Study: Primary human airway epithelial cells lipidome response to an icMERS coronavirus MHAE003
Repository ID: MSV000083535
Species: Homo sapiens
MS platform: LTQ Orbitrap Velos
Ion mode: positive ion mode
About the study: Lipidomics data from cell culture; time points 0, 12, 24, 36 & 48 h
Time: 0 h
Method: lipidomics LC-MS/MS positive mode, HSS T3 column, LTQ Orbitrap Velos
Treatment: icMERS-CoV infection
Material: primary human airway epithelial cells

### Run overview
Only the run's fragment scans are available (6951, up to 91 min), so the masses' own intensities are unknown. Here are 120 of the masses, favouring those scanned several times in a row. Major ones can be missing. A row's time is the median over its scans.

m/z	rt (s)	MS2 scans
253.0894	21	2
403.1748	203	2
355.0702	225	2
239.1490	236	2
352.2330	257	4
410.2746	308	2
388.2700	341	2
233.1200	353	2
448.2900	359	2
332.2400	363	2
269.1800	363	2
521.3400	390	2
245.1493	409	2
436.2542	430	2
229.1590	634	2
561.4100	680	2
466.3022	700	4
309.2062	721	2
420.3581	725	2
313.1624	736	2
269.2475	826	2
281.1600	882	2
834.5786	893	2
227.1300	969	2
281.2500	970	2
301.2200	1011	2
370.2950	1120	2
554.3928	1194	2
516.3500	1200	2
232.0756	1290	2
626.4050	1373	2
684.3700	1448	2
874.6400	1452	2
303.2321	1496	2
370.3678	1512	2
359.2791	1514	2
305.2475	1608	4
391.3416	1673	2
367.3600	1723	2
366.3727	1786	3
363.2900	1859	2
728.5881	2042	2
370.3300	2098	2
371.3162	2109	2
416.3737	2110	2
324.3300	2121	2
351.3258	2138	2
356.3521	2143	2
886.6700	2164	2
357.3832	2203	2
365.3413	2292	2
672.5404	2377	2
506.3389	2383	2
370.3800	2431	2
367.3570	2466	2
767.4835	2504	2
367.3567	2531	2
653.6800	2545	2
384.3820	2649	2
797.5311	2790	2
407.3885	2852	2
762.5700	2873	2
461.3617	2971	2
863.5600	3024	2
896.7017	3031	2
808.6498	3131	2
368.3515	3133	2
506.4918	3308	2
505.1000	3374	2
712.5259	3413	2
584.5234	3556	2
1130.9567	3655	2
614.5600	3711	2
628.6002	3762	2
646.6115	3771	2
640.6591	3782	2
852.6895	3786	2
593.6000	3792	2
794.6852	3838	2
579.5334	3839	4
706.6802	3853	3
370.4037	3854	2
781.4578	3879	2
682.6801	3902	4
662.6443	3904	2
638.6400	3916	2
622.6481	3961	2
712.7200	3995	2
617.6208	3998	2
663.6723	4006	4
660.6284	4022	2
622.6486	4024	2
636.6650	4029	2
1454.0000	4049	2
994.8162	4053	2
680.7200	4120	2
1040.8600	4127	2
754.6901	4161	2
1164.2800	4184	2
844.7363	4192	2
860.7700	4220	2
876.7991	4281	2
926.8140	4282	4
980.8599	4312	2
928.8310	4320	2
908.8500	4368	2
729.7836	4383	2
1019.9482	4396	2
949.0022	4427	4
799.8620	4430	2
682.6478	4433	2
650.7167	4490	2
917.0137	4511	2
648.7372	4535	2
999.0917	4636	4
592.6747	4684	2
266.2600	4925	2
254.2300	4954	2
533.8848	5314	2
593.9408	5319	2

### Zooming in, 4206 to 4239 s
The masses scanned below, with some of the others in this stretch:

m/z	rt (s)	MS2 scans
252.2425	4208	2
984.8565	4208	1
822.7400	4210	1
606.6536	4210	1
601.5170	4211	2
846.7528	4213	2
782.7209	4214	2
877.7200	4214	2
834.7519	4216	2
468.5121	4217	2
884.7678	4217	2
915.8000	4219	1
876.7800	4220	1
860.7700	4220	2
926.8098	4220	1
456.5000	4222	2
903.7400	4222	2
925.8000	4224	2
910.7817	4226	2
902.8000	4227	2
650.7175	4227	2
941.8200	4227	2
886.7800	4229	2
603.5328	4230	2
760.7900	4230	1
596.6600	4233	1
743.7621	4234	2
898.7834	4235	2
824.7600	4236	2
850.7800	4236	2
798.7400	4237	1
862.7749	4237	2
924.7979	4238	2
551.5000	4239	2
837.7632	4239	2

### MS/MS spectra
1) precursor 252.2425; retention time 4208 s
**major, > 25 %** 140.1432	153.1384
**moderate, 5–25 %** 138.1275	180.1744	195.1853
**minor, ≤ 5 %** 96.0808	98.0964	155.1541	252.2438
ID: Ion C15H30N3+, likely [M+H]+ of C15H29N3; structure open. Estimated probability 0.98.
Assigned peaks: 98.0964 C6H12N+ (C9H18N2 lost); 138.1275 C9H16N+ (C6H14N2 lost); 140.1432 C9H18N+ (C6H12N2 lost); 153.1384 C9H17N2+ (C6H13N lost); 180.1744 C12H22N+ (C3H8N2 lost); 195.1853 C12H23N2+ (C3H7N lost); 252.2438 C15H30N3+ (precursor)

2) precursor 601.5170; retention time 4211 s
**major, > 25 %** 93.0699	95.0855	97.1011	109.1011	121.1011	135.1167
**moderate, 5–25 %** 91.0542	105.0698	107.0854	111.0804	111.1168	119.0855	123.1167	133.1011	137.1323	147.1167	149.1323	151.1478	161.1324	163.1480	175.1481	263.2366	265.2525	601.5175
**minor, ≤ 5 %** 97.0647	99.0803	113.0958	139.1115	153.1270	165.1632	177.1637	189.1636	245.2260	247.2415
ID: Ion C39H69O4+, likely [M+H-H2O]+ of C39H70O5; structure open. Estimated probability 0.84.
Assigned peaks: 91.0542 C7H7+; 93.0699 C7H9+; 95.0855 C7H11+; 97.0647 C6H9O+; 97.1011 C7H13+; 99.0803 C6H11O+; 105.0698 C8H9+; 107.0854 C8H11+; 109.1011 C8H13+; 111.0804 C7H11O+; 111.1168 C8H15+; 113.0958 C7H13O+; 119.0855 C9H11+; 121.1011 C9H13+; 123.1167 C9H15+; 133.1011 C10H13+; 135.1167 C10H15+; 137.1323 C10H17+; 139.1115 C9H15O+; 147.1167 C11H15+; 149.1323 C11H17+; 151.1478 C11H19+; 161.1324 C12H17+; 163.1480 C12H19+; 165.1632 C12H21+; 175.1481 C13H19+; 177.1637 C13H21+; 245.2260 C18H29+; 263.2366 C18H31O+; 265.2525 C18H33O+; 601.5175 C39H69O4+ (precursor)

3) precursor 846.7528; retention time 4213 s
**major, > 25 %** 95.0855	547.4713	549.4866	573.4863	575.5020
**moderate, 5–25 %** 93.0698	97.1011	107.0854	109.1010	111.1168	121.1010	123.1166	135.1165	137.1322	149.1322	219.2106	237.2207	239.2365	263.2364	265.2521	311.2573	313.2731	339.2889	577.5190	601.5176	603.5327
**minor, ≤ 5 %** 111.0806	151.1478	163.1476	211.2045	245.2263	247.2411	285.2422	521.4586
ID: Level 3: TG 50:3 | C53H96O6 | [M+NH4]+.
Assigned peaks: 93.0698 C7H9+; 95.0855 C7H11+; 97.1011 C7H13+; 107.0854 C8H11+; 109.1010 C8H13+; 111.0806 C7H11O+; 111.1168 C8H15+; 121.1010 C9H13+; 123.1166 C9H15+; 135.1165 C10H15+; 137.1322 C10H17+; 149.1322 C11H17+; 151.1478 C11H19+; 163.1476 C12H19+; 219.2106 C16H27+; 237.2207 C16H29O+; 239.2365 C16H31O+; 245.2263 C18H29+; 247.2411 C18H31+; 263.2364 C18H31O+; 265.2521 C18H33O+; 311.2573 C19H35O3+; 313.2731 C19H37O3+; 339.2889 C21H39O3+; 521.4586 C33H61O4+; 547.4713 C35H63O4+; 549.4866 C35H65O4+; 573.4863 C37H65O4+; 575.5020 C37H67O4+; 577.5190 C37H69O4+; 601.5176 C39H69O4+; 603.5327 C39H71O4+

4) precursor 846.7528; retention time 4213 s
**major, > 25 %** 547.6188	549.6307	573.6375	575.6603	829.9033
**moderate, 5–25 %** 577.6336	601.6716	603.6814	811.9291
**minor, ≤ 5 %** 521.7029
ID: Tentative composition C53H100NO6+.

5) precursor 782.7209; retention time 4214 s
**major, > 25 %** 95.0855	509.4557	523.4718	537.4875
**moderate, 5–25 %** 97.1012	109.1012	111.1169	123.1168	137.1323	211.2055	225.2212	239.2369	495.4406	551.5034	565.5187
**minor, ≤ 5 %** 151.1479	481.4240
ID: triacylglycerol; TG 45:0; C48H92O6; [M+NH4]+.
Assigned peaks: 95.0855 C7H11+; 97.1012 C7H13+; 109.1012 C8H13+; 111.1169 C8H15+; 123.1168 C9H15+; 137.1323 C10H17+; 211.2055 C14H27O+; 225.2212 C15H29O+; 239.2369 C16H31O+; 495.4406 C31H59O4+; 509.4557 C32H61O4+; 523.4718 C33H63O4+; 537.4875 C34H65O4+; 551.5034 C35H67O4+; 565.5187 C36H69O4+

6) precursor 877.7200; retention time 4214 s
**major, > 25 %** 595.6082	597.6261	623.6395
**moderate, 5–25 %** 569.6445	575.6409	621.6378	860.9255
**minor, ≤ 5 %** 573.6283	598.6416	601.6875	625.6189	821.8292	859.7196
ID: Composition C55H98NaO6+; not identified further. A better scan would help confirm this.

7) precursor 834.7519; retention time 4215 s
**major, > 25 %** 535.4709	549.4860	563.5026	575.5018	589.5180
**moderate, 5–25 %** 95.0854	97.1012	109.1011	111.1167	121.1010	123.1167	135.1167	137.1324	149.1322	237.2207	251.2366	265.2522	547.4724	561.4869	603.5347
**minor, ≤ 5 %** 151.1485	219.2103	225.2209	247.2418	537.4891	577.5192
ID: Lipid: TG 49:2 (C52H96O6, [M+NH4]+).
Assigned peaks: 95.0854 C7H11+; 97.1012 C7H13+; 109.1011 C8H13+; 111.1167 C8H15+; 121.1010 C9H13+; 123.1167 C9H15+; 135.1167 C10H15+; 137.1324 C10H17+; 149.1322 C11H17+; 219.2103 C16H27+; 225.2209 C15H29O+; 237.2207 C16H29O+; 247.2418 C18H31+; 251.2366 C17H31O+; 265.2522 C18H33O+; 535.4709 C34H63O4+; 537.4891 C34H65O4+; 547.4724 C35H63O4+; 549.4860 C35H65O4+; 561.4869 C36H65O4+; 563.5026 C36H67O4+; 575.5018 C37H67O4+; 589.5180 C38H69O4+; 603.5347 C39H71O4+

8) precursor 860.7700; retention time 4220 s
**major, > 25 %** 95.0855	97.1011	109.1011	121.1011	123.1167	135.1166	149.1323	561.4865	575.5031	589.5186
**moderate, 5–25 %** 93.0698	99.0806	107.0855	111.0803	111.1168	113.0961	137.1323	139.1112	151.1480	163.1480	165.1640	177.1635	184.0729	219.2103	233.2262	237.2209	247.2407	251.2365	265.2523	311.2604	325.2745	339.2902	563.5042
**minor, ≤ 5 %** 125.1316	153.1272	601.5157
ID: Lipid: TG 51:3 (C54H98O6, [M+NH4]+). Only the total of carbons and double bonds is known.
Assigned peaks: 93.0698 C7H9+; 95.0855 C7H11+; 97.1011 C7H13+; 99.0806 C6H11O+; 107.0855 C8H11+; 109.1011 C8H13+; 111.0803 C7H11O+; 111.1168 C8H15+; 113.0961 C7H13O+; 121.1011 C9H13+; 123.1167 C9H15+; 125.1316 C9H17+; 135.1166 C10H15+; 137.1323 C10H17+; 139.1112 C9H15O+; 149.1323 C11H17+; 151.1480 C11H19+; 153.1272 C10H17O+; 163.1480 C12H19+; 165.1640 C12H21+; 177.1635 C13H21+; 219.2103 C16H27+; 233.2262 C17H29+; 237.2209 C16H29O+; 247.2407 C18H31+; 251.2365 C17H31O+; 265.2523 C18H33O+; 325.2745 C20H37O3+; 339.2902 C21H39O3+; 561.4865 C36H65O4+; 563.5042 C36H67O4+; 575.5031 C37H67O4+; 589.5186 C38H69O4+; 601.5157 C39H69O4+

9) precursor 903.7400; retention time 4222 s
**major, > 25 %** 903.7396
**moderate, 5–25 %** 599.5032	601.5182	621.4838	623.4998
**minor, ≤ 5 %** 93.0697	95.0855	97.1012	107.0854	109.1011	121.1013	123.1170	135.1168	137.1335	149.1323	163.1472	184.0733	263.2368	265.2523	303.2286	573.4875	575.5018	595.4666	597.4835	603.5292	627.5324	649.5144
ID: Ion C57H100NaO6+, likely [M+Na]+ of C57H100O6; structure open. Estimated probability 0.93.
Assigned peaks: 93.0697 C7H9+; 95.0855 C7H11+; 97.1012 C7H13+; 109.1011 C8H13+; 121.1013 C9H13+; 123.1170 C9H15+; 135.1168 C10H15+; 149.1323 C11H17+; 263.2368 C18H31O+; 265.2523 C18H33O+; 303.2286 C18H32NaO2+; 595.4666 C37H64NaO4+; 903.7396 C57H100NaO6+ (precursor)

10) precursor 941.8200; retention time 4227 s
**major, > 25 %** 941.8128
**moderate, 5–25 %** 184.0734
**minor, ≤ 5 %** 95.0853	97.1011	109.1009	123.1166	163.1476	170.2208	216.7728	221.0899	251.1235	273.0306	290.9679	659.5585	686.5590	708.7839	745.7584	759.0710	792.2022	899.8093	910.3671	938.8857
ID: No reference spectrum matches. Formula: undetermined. Mass differences fit C2H2O to 899.8093. Small ions: 163.1476 C12H19+, 123.1166 C9H15+, 109.1009 C8H13+, 97.1011 C7H13+, 95.0853 C7H11+.

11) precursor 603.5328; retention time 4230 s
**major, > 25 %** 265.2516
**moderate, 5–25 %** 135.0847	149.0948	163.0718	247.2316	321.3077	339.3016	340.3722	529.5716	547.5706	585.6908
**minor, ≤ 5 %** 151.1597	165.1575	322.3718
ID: Composition C39H71O4+; not identified further. Estimated probability 0.94.
Assigned peaks: 265.2516 C18H33O+

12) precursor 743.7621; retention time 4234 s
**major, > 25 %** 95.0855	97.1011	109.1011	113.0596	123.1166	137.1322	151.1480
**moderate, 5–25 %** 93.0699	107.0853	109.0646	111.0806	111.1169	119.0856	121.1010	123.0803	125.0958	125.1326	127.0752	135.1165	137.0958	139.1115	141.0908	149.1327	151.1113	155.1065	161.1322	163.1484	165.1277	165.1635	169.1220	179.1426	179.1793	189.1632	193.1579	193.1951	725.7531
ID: C51H99O2+ fits the precursor's mass; [M+H]+ of C51H98O2. Structure not assigned.
Assigned peaks: 93.0699 C7H9+; 95.0855 C7H11+; 97.1011 C7H13+; 107.0853 C8H11+; 109.0646 C7H9O+; 109.1011 C8H13+; 111.0806 C7H11O+; 111.1169 C8H15+; 113.0596 C6H9O2+; 119.0856 C9H11+; 121.1010 C9H13+; 123.0803 C8H11O+; 123.1166 C9H15+; 125.0958 C8H13O+; 125.1326 C9H17+; 127.0752 C7H11O2+; 135.1165 C10H15+; 137.0958 C9H13O+; 137.1322 C10H17+; 139.1115 C9H15O+; 141.0908 C8H13O2+; 149.1327 C11H17+; 151.1113 C10H15O+; 151.1480 C11H19+; 155.1065 C9H15O2+; 161.1322 C12H17+; 163.1484 C12H19+; 165.1277 C11H17O+; 165.1635 C12H21+; 169.1220 C10H17O2+; 179.1426 C12H19O+; 179.1793 C13H23+; 189.1632 C14H21+; 193.1579 C13H21O+; 193.1951 C14H25+; 725.7531 C51H97O+ (H2O lost)

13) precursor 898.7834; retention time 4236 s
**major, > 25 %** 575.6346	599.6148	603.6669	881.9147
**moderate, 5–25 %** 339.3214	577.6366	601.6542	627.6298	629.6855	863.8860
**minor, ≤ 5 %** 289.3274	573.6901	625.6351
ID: Tentative composition C57H104NO6+. Estimated probability 0.80.
Assigned peaks: 599.6148 C42H79O+; 627.6298 C40H83O4+

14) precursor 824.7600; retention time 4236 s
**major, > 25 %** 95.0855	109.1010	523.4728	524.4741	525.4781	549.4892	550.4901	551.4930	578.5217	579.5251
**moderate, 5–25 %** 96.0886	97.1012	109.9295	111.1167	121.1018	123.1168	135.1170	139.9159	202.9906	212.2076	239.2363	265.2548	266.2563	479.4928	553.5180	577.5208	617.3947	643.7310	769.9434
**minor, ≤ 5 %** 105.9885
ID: Tentative composition C51H100NO6+. What was isolated is the M+2 isotope of that ion. Estimated probability 0.55.

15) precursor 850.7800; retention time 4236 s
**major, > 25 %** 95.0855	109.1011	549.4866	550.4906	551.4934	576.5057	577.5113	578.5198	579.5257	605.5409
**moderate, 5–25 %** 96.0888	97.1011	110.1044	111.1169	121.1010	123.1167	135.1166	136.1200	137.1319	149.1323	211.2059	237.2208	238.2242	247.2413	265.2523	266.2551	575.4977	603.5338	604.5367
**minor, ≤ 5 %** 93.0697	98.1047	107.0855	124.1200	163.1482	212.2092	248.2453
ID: Tentative composition C53H102NO6+. What was isolated is the M+2 isotope of that ion. Estimated probability 0.53.

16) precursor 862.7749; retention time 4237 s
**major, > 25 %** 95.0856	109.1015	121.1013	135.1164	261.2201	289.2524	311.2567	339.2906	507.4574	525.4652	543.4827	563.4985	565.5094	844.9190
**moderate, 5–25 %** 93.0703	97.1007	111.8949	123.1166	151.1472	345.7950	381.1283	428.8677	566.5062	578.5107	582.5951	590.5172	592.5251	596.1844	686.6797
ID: Tentative composition C54H102NO6+. What was isolated is the M+2 isotope of that ion. Estimated probability 0.63.

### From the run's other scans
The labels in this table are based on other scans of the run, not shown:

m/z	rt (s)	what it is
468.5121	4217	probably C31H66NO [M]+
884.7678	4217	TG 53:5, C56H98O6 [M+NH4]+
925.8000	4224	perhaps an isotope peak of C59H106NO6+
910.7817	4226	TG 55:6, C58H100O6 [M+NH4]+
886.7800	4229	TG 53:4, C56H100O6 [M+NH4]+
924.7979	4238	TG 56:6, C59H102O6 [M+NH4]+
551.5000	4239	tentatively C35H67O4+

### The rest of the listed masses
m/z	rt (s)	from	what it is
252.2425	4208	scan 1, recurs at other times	probably C15H29N3 [M+H]+ (perhaps background, or a peak's tail)
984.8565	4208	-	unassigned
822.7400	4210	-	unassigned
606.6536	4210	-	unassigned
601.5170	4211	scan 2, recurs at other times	probably C39H70O5 [M+H-H2O]+ (perhaps background, or a peak's tail)
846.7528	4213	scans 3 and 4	TG 50:3, C53H96O6 [M+NH4]+
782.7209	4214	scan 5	TG 45:0, C48H92O6 [M+NH4]+
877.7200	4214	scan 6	probably C55H98NaO6+
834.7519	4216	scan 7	TG 49:2, C52H96O6 [M+NH4]+
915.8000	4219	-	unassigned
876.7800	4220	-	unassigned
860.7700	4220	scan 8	TG 51:3, C54H98O6 [M+NH4]+
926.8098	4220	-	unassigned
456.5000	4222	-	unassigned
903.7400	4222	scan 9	probably C57H100O6 [M+Na]+
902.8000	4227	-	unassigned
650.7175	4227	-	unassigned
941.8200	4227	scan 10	unassigned
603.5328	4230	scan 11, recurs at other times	C39H71O4+ (perhaps background, or a peak's tail)
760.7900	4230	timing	probably [M+NH4]+ of the molecule that gives 743.7621 (C51H98O2)
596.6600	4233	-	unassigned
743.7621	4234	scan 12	probably C51H98O2 [M+H]+
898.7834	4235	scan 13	tentatively C57H104NO6+
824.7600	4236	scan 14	perhaps an isotope peak of C51H100NO6+
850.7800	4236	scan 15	perhaps an isotope peak of C53H102NO6+
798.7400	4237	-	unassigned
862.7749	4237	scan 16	perhaps an isotope peak of C54H102NO6+
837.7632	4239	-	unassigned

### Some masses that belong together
- At 4234 s, 2 masses probably come from one molecule, C51H98O2: 743.7621 [M+H]+ and 760.7900 [M+NH4]+.